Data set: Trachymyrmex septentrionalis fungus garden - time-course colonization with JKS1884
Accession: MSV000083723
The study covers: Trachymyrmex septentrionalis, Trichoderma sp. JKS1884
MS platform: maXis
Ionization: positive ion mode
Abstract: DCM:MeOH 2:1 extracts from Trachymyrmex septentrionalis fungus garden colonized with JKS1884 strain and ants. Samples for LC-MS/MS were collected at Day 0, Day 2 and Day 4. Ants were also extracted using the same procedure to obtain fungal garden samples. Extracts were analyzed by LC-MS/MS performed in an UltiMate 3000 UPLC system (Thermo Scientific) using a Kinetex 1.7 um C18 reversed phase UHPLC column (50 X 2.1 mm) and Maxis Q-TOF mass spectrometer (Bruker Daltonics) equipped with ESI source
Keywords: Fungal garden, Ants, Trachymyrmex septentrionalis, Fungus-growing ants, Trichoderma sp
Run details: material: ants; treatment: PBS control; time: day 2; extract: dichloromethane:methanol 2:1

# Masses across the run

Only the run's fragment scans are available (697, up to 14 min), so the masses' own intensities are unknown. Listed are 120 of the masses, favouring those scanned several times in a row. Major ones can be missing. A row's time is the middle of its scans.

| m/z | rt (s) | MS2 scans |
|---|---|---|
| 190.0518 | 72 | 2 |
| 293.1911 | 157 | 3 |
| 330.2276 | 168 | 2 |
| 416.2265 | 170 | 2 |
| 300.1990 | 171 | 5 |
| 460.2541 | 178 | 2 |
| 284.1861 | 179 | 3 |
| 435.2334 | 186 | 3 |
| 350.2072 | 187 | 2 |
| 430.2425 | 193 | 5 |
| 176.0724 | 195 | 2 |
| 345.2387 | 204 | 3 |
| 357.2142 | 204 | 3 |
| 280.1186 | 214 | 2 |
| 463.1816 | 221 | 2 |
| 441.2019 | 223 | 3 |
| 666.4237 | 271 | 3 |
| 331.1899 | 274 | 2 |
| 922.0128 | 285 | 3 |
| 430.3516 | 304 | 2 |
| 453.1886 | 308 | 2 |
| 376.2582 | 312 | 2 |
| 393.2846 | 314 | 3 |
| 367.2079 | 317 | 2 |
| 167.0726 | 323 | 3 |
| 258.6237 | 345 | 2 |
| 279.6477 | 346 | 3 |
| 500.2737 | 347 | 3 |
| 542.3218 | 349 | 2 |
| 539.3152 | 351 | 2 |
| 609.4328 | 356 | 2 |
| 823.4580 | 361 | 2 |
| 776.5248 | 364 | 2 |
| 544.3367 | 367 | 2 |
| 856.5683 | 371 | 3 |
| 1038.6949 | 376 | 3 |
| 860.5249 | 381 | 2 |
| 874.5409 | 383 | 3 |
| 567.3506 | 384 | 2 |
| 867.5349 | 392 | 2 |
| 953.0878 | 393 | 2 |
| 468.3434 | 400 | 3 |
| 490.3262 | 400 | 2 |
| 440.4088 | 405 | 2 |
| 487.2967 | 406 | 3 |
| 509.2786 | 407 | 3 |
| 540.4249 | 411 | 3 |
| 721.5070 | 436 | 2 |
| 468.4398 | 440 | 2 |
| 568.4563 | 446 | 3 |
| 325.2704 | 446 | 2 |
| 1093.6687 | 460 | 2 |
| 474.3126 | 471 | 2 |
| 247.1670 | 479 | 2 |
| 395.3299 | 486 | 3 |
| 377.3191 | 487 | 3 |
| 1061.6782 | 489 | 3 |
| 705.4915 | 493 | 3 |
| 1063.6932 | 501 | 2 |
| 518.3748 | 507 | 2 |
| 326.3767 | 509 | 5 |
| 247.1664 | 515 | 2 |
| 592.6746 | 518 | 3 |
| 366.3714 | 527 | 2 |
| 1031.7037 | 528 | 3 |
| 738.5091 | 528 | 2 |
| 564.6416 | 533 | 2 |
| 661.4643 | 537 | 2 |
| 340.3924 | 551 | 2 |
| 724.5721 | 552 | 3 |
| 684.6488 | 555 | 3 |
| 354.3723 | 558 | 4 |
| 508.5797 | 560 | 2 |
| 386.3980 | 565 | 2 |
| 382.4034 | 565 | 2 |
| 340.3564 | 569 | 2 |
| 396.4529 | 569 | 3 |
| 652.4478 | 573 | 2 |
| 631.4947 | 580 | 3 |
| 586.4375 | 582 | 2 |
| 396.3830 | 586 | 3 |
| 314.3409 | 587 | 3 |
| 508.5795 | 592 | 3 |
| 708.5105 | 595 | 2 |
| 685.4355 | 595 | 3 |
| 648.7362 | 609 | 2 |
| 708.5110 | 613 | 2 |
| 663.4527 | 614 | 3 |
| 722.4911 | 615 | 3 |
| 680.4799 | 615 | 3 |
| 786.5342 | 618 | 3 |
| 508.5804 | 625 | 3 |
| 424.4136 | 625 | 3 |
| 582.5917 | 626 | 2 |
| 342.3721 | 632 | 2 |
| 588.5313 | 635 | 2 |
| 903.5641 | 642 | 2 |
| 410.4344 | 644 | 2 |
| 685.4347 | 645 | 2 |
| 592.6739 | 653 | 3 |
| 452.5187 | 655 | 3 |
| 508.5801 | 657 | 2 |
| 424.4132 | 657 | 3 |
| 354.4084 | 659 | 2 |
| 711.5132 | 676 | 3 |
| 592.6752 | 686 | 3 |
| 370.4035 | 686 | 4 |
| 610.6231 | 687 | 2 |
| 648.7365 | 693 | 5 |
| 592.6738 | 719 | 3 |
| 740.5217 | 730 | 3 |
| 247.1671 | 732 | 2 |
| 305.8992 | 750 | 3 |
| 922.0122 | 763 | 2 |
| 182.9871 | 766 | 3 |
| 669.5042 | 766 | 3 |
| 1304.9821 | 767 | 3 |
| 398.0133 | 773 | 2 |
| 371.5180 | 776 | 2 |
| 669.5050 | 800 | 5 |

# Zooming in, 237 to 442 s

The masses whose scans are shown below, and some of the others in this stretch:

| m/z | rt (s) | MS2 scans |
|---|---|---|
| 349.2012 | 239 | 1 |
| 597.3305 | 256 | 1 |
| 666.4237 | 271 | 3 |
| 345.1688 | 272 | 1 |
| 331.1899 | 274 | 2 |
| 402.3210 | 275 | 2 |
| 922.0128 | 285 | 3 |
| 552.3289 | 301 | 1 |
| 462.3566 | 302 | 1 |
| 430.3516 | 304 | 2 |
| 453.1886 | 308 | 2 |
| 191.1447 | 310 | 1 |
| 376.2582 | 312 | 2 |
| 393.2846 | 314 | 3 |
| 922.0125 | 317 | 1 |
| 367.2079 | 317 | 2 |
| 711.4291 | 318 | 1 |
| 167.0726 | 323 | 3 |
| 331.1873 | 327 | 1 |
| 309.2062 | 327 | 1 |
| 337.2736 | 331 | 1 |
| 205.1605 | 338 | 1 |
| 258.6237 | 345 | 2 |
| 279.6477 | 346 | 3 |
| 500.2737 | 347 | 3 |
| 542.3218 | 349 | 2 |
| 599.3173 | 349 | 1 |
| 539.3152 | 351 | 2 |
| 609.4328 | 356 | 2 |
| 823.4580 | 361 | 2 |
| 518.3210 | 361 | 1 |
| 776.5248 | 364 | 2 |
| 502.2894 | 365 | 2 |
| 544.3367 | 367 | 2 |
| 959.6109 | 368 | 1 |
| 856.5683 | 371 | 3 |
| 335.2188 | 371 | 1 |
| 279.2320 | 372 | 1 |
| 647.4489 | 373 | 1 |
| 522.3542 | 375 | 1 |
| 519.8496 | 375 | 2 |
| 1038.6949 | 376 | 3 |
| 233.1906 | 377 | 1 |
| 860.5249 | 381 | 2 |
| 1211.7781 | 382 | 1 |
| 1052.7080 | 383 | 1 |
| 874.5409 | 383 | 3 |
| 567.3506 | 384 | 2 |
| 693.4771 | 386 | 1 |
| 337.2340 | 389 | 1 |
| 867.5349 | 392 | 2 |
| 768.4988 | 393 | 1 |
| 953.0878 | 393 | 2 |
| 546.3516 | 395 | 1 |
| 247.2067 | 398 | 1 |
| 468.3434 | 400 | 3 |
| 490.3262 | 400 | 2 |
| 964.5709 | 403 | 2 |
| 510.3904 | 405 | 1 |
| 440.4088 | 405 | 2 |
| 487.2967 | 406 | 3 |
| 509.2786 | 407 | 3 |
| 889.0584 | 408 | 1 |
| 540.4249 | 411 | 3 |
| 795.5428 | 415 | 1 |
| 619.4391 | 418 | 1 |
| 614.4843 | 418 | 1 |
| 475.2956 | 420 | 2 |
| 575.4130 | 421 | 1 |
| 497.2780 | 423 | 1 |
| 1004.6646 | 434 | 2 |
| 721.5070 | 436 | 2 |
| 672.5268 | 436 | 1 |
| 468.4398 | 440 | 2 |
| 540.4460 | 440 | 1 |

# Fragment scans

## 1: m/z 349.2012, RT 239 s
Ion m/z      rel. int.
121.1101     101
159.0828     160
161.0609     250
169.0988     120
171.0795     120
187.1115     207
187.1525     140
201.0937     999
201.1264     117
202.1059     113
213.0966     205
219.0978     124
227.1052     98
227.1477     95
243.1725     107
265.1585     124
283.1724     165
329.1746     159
Tentative composition C20H29O5+. This scan alone may not settle the call. Some main peaks are unassigned, so the spectrum may be mixed.

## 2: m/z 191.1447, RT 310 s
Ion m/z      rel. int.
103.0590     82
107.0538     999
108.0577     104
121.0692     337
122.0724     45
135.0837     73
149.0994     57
Formula candidates: C10H23OS+, score 0.29.

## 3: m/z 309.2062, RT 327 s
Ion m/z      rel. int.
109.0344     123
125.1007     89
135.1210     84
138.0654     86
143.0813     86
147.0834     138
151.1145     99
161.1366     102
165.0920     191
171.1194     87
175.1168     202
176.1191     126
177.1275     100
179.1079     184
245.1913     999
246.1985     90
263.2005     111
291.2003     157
Composition C18H29O4+; not identified further. This scan alone may not settle the call.
Peaks:
  m/z 165.0920 C10H13O2+ (C8H16O2 lost)
  m/z 177.1275 C12H17O+ (C6H12O3 lost)
  m/z 179.1079 C11H15O2+ (C7H14O2 lost)
  m/z 245.1913 C17H25O+ (CH2O2 + H2O lost)
  m/z 263.2005 C17H27O2+ (CH2O2 lost)
Chance of each structure for C18H28O4 [M+H]+:
  CC(C)CC1C(=O)OC2OC3(C)CCC4C(C)CCC1C24O3: 0.17
  CCCCC1C(=O)OC2OC3(C)CCC4C(C)CCC1C24O3: 0.14
  16-B1-PhytoP (LMFA02030004), CCC(O)C=CC1=C(CCCCCCCC(=O)O)C(=O)CC1: 0.04
  not listed: 0.65

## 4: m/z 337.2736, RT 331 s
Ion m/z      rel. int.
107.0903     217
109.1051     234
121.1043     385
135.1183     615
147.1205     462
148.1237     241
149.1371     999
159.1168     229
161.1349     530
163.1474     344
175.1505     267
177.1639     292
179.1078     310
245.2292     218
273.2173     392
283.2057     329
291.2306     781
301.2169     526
Low-mass fragments fit 135.1183 C10H15+.

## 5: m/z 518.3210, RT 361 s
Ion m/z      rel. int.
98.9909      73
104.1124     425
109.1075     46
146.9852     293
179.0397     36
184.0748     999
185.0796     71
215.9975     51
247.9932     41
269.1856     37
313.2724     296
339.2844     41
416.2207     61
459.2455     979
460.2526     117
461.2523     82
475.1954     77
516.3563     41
Composition C24H50NNaO7P+; not identified further. This scan alone may not settle the call.

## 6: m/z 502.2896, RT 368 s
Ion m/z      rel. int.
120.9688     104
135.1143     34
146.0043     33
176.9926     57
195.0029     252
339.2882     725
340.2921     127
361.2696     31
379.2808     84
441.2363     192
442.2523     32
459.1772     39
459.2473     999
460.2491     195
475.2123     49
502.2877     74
Composition C23H46NNaO7P+; not identified further.

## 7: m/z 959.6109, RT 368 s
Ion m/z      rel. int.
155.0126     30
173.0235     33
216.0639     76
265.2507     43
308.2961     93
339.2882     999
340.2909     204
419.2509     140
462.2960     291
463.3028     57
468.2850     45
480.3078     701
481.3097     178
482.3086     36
Composition C46H93N2O14P2+; not identified further.

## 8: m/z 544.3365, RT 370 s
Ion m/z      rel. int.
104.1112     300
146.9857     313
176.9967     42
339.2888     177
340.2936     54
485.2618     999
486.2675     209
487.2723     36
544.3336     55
Composition C26H52NNaO7P+; not identified further.

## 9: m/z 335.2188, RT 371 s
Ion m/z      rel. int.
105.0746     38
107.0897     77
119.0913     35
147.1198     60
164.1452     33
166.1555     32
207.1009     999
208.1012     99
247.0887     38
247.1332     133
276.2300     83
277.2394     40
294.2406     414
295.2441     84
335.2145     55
C18H32NaO4+; most likely C18H32O4 as [M+Na]+. No structure assigned.
Peaks:
  m/z 207.1009 C10H16NaO3+ (C8H16O lost)
  m/z 247.1332 C13H20NaO3+ (C5H12O lost)

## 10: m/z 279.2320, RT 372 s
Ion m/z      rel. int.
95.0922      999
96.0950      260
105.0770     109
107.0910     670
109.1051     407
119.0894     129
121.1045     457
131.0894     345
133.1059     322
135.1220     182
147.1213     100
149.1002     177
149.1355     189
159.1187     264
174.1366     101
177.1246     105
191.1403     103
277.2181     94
Tentative composition C18H31O2+. This scan alone may not settle the call. Some main peaks are unassigned, so the spectrum may be mixed.

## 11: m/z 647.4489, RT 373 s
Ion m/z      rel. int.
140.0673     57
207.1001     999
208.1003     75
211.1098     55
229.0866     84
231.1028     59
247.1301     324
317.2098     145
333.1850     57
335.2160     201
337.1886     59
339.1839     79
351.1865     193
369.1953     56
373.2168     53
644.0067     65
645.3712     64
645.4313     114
Elutes with scan 9, and the two masses fit one molecule, C18H32O4, as [M+Na]+ there and [2M+Na]+ here. That would make the ion C36H64NaO8+.
Peaks:
  m/z 207.1001 C10H16NaO3+
  m/z 211.1098 C13H16NaO+
  m/z 229.0866 C14H13O3+
  m/z 231.1028 C14H15O3+
  m/z 247.1301 C13H20NaO3+
  m/z 317.2098 C18H30NaO3+
  m/z 337.1886 C15H29O8+
  m/z 339.1839 C18H27O6+
  m/z 369.1953 C19H29O7+

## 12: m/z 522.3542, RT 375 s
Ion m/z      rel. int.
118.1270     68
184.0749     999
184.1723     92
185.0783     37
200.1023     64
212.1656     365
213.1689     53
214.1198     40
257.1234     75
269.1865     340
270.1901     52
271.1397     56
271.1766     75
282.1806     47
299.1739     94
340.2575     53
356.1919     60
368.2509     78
Composition C26H53NO7P+; not identified further. Likely class: Glycerophospholipids. This scan alone may not settle the call.
Peaks:
  m/z 184.0749 C5H15NO4P+
  m/z 212.1656 C12H22NO2+

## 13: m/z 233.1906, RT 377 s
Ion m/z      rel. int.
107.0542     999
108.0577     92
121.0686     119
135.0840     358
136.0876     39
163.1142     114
Tentative composition C16H25O+. This scan alone may not settle the call. Some main peaks are unassigned, so the spectrum may be mixed.

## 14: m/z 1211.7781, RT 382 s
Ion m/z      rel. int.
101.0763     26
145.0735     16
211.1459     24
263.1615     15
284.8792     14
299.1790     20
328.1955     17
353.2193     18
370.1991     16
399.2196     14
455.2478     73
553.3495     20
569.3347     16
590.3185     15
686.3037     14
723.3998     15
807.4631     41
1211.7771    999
Tentative composition C59H104N12NaO13+. This ion alone may not settle the call.

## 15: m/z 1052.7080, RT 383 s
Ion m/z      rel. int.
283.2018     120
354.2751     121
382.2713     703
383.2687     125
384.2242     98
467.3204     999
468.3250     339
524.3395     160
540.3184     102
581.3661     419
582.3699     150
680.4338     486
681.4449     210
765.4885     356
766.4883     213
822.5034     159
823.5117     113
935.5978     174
[M+H]+ of C51H93N11O12; a weak lead is CCCCCCCC(=O)NC(C)(CC)C(=O)NCC(=O)NC(C(=O)NC(C)(C)C(=O)NCC(=O)NCC(=O)NC(C(=O)NC(C)(C)C(=O)NCC(=O)NC(C(=O)NC(CO)CC(C)C)C(C)CC)C(C)C)C(C)C or something close to it. Likely class: Polypeptides.
Peaks:
  m/z 935.5978 C45H79N10O11+ (C6H15NO lost)
Chance of each structure for C51H93N11O12 [M+H]+:
  CCCCCCCC(=O)NC(C)(CC)C(=O)NCC(=O)NC(C(=O)NC(C)(C)C(=O)NCC(=O)NCC(=O)NC(C(=O)NC(C)(C)C(=O)NCC(=O)NC(C(=O)NC(CO)CC(C)C)C(C)CC)C(C)C)C(C)C: 0.31
  Hypocrin NPDG G, CCCCCCCC(=O)NC(C)(C)C(=O)NCC(=O)NC(CC(C)C)C(=O)NC(C)(C)C(=O)NCC(=O)NCC(=O)NC(C(=O)NC(C)(C)C(=O)NCC(=O)NC(C(=O)NC(CO)CC(C)C)C(C)CC)C(C)C: 0.04
  not listed: 0.65

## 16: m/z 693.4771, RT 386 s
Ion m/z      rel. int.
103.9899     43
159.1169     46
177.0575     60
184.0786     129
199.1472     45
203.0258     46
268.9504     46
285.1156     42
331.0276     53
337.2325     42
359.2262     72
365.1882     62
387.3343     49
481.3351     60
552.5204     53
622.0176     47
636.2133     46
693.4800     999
Tentative composition C34H70NaO12+. This ion alone may not settle the call.

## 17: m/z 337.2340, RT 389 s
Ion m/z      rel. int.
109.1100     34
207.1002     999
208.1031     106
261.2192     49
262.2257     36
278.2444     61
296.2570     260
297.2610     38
Tentative composition C18H34NaO4+. This scan alone may not settle the call.
Peaks:
  m/z 207.1002 C10H16NaO3+ (C8H18O lost)
  m/z 261.2192 C16H30NaO+ (C2H4O3 lost)

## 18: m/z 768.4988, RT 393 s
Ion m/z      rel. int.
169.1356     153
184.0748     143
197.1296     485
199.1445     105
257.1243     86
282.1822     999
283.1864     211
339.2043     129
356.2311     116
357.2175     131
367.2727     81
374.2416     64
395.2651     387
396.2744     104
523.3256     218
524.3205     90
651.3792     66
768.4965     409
Tentative composition C36H66N9O9+.
Peaks:
  m/z 197.1296 C10H17N2O2+
  m/z 199.1445 C10H19N2O2+
  m/z 282.1822 C14H24N3O3+
  m/z 768.4965 precursor

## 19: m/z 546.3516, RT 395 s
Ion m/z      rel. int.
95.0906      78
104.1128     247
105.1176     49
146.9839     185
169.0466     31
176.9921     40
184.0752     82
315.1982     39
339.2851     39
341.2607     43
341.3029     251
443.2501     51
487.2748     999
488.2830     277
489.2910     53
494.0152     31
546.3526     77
Composition C26H54NNaO7P+; not identified further. This scan alone may not settle the call.

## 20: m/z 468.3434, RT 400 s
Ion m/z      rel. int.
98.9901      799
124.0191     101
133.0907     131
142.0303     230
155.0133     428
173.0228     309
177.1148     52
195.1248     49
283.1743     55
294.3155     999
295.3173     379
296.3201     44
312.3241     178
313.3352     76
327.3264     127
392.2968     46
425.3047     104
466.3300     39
Probably LPE O-18:0, C23H50NO6P, as [M+H]+.

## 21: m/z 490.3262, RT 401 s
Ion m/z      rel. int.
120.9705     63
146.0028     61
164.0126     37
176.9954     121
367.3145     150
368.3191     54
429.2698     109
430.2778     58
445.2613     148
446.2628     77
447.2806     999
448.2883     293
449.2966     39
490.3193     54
Elutes with scan 20, and together they fit one molecule, C23H50NO6P, as [M+H]+ there and [M+Na]+ here. The ion is then C23H50NNaO6P+.

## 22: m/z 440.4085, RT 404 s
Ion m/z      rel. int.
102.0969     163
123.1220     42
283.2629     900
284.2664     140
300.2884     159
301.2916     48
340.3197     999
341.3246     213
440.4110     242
Composition C27H54NO3+; not identified further. This scan alone may not settle the call.

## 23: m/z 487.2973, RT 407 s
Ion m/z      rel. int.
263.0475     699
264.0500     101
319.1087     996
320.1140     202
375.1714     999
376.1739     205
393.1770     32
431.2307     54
[M+H]+ of C29H43O4P; best candidate, uncertain: CC(C)(C)c1cc2c(c(C(C)(C)C)c1)OP(=O)(O)Oc1c(cc(C(C)(C)C)cc1C(C)(C)C)C2. This scan alone may not settle the call.
Peaks:
  m/z 263.0475 C13H12O4P+
  m/z 375.1714 C21H28O4P+ (C8H16 lost)
Chance of each structure for C29H43O4P [M+H]+:
  CC(C)(C)c1cc2c(c(C(C)(C)C)c1)OP(=O)(O)Oc1c(cc(C(C)(C)C)cc1C(C)(C)C)C2: 0.51
  not listed: 0.49

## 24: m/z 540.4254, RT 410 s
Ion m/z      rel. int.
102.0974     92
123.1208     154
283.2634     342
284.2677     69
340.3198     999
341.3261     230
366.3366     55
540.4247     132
Tentative composition C31H58NO6+. This scan alone may not settle the call.

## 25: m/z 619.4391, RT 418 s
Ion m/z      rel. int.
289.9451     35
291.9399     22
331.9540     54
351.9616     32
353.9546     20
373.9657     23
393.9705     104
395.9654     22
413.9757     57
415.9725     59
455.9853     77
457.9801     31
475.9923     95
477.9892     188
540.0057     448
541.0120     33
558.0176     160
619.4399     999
Tentative composition C31H64NaO10+. This ion alone may not settle the call.

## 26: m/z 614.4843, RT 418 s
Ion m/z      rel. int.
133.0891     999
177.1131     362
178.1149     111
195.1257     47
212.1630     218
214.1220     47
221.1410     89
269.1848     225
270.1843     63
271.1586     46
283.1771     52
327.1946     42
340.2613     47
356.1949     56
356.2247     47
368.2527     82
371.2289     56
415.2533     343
Tentative composition C31H68NO10+.
Peaks:
  m/z 177.1131 C8H17O4+
  m/z 221.1410 C10H21O5+
  m/z 283.1771 C12H27O7+
  m/z 371.2289 C16H35O9+
  m/z 415.2533 C18H39O10+ (C13H29N lost)

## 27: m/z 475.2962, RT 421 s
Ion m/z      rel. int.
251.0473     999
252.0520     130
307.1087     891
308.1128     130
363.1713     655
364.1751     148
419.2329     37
Composition C28H44O4P+; not identified further. This scan alone may not settle the call.

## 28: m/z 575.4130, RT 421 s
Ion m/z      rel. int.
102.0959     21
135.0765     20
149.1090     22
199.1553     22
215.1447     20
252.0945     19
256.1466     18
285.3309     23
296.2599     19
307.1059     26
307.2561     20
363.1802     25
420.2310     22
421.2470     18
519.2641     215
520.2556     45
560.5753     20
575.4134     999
Tentative composition C29H60NaO9+. This ion alone may not settle the call.

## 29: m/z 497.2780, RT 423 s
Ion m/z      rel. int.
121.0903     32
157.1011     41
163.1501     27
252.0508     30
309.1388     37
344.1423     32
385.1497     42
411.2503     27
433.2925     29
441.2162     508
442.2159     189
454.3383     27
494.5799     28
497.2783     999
Tentative composition C24H41N4O5S+. This scan alone may not settle the call.
Peaks:
  m/z 157.1011 C12H13+
  m/z 163.1501 C12H19+
  m/z 309.1388 C14H21N4O2S+ (C10H20O3 lost)
  m/z 441.2162 C20H33N4O5S+ (C4H8 lost)
  m/z 497.2783 precursor
Chance of each structure for C24H40N4O5S [M+H]+:
  Cc1c(C)c(S(=O)(=O)NC(N)=NCCCC(N)C(=O)OC(C)(C)C)c(C)c2c1OC(C)(C)CC2: 0.24
  Cc1c(C)c(S(=O)(=O)NC(N)=NCCCCNC(=O)OC(C)(C)C)c(C)c2c1OC(C)(C)CC2: 0.15
  not listed: 0.61

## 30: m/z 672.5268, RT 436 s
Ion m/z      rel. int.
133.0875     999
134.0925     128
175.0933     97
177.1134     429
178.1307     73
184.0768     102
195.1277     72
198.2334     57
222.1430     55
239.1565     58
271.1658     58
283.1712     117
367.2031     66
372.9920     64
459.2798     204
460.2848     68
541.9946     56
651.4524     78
Tentative composition C34H74NO11+. This spectrum alone may not be enough to confirm it.
Peaks:
  m/z 133.0875 C6H13O3+
  m/z 177.1134 C8H17O4+
  m/z 184.0768 C12H10NO+
  m/z 283.1712 C19H23O2+
  m/z 459.2798 C20H43O11+
Chance of each structure for C34H70O11 [M+NH4]+:
  CCCCCCCCCCCCCCOCCOCCOCCOCCOCCOCCOCCOCCOCCOCCO: 0.22
  not listed: 0.78

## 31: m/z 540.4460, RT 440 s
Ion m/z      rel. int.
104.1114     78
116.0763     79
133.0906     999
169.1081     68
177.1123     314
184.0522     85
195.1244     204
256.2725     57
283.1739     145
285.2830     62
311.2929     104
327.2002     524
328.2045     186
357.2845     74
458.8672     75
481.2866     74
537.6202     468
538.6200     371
Tentative composition C28H62NO8+. This scan alone may not settle the call. Some main peaks are unassigned, so the spectrum may be mixed.

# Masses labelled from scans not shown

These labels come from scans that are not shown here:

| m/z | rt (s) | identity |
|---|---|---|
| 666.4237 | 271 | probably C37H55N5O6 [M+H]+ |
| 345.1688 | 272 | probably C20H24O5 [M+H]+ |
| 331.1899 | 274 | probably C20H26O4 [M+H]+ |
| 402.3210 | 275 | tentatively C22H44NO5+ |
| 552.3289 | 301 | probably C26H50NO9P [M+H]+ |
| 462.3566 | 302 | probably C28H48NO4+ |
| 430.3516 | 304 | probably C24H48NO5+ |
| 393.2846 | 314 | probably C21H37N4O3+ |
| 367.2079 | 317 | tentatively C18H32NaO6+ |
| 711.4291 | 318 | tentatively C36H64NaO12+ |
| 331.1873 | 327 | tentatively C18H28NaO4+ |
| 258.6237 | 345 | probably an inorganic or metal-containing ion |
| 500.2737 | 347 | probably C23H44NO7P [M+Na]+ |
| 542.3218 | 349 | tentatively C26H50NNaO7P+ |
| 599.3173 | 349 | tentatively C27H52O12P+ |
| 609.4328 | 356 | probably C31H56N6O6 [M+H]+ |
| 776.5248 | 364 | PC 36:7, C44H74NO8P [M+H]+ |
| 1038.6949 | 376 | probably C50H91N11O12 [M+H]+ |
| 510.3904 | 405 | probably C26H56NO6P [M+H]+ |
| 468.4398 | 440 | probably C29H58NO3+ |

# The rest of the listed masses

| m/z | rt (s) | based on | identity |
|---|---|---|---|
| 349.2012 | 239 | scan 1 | tentatively C20H29O5+ (the spectrum may be mixed) |
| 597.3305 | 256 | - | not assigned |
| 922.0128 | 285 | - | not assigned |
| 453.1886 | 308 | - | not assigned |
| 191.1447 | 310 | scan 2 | not assigned |
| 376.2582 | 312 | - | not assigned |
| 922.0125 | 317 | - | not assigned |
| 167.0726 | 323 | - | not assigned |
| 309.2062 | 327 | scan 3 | probably C18H29O4+ |
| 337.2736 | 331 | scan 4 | not assigned |
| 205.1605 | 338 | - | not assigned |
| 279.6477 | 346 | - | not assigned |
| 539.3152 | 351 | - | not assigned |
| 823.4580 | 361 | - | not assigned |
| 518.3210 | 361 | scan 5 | probably C24H50NNaO7P+ |
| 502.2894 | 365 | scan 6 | probably C23H46NNaO7P+ |
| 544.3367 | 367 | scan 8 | probably C26H52NNaO7P+ |
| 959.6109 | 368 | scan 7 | probably C46H93N2O14P2+ |
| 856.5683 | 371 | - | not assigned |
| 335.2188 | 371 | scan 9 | probably C18H32O4 [M+Na]+ |
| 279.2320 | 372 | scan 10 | tentatively C18H31O2+ (the spectrum may be mixed) |
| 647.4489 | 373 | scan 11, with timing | probably [2M+Na]+ of the molecule that gives 335.2188 (C18H32O4) |
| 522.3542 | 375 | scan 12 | probably C26H53NO7P+ |
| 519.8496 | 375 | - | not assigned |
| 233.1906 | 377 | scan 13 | tentatively C16H25O+ (the spectrum may be mixed) |
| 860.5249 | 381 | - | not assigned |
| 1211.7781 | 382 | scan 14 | tentatively C59H104N12NaO13+ |
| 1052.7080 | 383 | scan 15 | tentatively CCCCCCCC(=O)NC(C)(CC)C(=O)NCC(=O)NC(C(=O)NC(C)(C)C(=O)NCC(=O)NCC(=O)NC(C(=O)NC(C)(C)C(=O)NCC(=O)NC(C(=O)NC(CO)CC(C)C)C(C)CC)C(C)C)C(C)C or an isomer, C51H93N11O12 [M+H]+ |
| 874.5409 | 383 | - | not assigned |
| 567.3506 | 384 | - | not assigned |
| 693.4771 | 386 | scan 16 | tentatively C34H70NaO12+ |
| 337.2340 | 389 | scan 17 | tentatively C18H34NaO4+ |
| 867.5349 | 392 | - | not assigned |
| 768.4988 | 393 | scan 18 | tentatively C36H66N9O9+ |
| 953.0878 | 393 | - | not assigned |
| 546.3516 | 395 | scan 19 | probably C26H54NNaO7P+ |
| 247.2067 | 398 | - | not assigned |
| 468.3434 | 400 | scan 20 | likely LPE O-18:0, C23H50NO6P [M+H]+ |
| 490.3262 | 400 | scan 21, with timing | probably [M+Na]+ of the molecule that gives 468.3434 (likely LPE O-18:0) |
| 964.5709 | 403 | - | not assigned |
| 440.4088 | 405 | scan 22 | probably C27H54NO3+ |
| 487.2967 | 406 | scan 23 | tentatively CC(C)(C)c1cc2c(c(C(C)(C)C)c1)OP(=O)(O)Oc1c(cc(C(C)(C)C)cc1C(C)(C)C)C2, C29H43O4P [M+H]+, usually a lab contaminant |
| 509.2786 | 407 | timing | probably [M+Na]+ of the molecule that gives 487.2967 (C29H43O4P), usually a lab contaminant |
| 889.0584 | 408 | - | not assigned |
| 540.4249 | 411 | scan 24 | tentatively C31H58NO6+ |
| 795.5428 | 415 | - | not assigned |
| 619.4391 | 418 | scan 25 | tentatively C31H64NaO10+ |
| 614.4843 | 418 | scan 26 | tentatively C31H68NO10+ |
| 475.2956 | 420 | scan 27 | probably C28H44O4P+ |
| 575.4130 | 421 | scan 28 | tentatively C29H60NaO9+ |
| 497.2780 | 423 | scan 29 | tentatively C24H41N4O5S+ |
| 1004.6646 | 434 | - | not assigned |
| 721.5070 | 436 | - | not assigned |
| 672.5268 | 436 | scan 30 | tentatively C34H74NO11+ |
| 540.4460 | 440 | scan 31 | tentatively C28H62NO8+ (the spectrum may be mixed) |

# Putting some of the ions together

- At 371 s, 2 masses probably come from one molecule, C18H32O4: 335.2188 [M+Na]+ and 647.4489 [2M+Na]+.
- At 400 s, 2 masses probably come from one molecule, likely LPE O-18:0 (C23H50NO6P): 468.3434 [M+H]+ and 490.3262 [M+Na]+.
- At 406 s, 2 masses probably come from one molecule, tentatively CC(C)(C)c1cc2c(c(C(C)(C)C)c1)OP(=O)(O)Oc1c(cc(C(C)(C)C)cc1C(C)(C)C)C2 (C29H43O4P), usually a lab contaminant: 487.2967 [M+H]+ and 509.2786 [M+Na]+.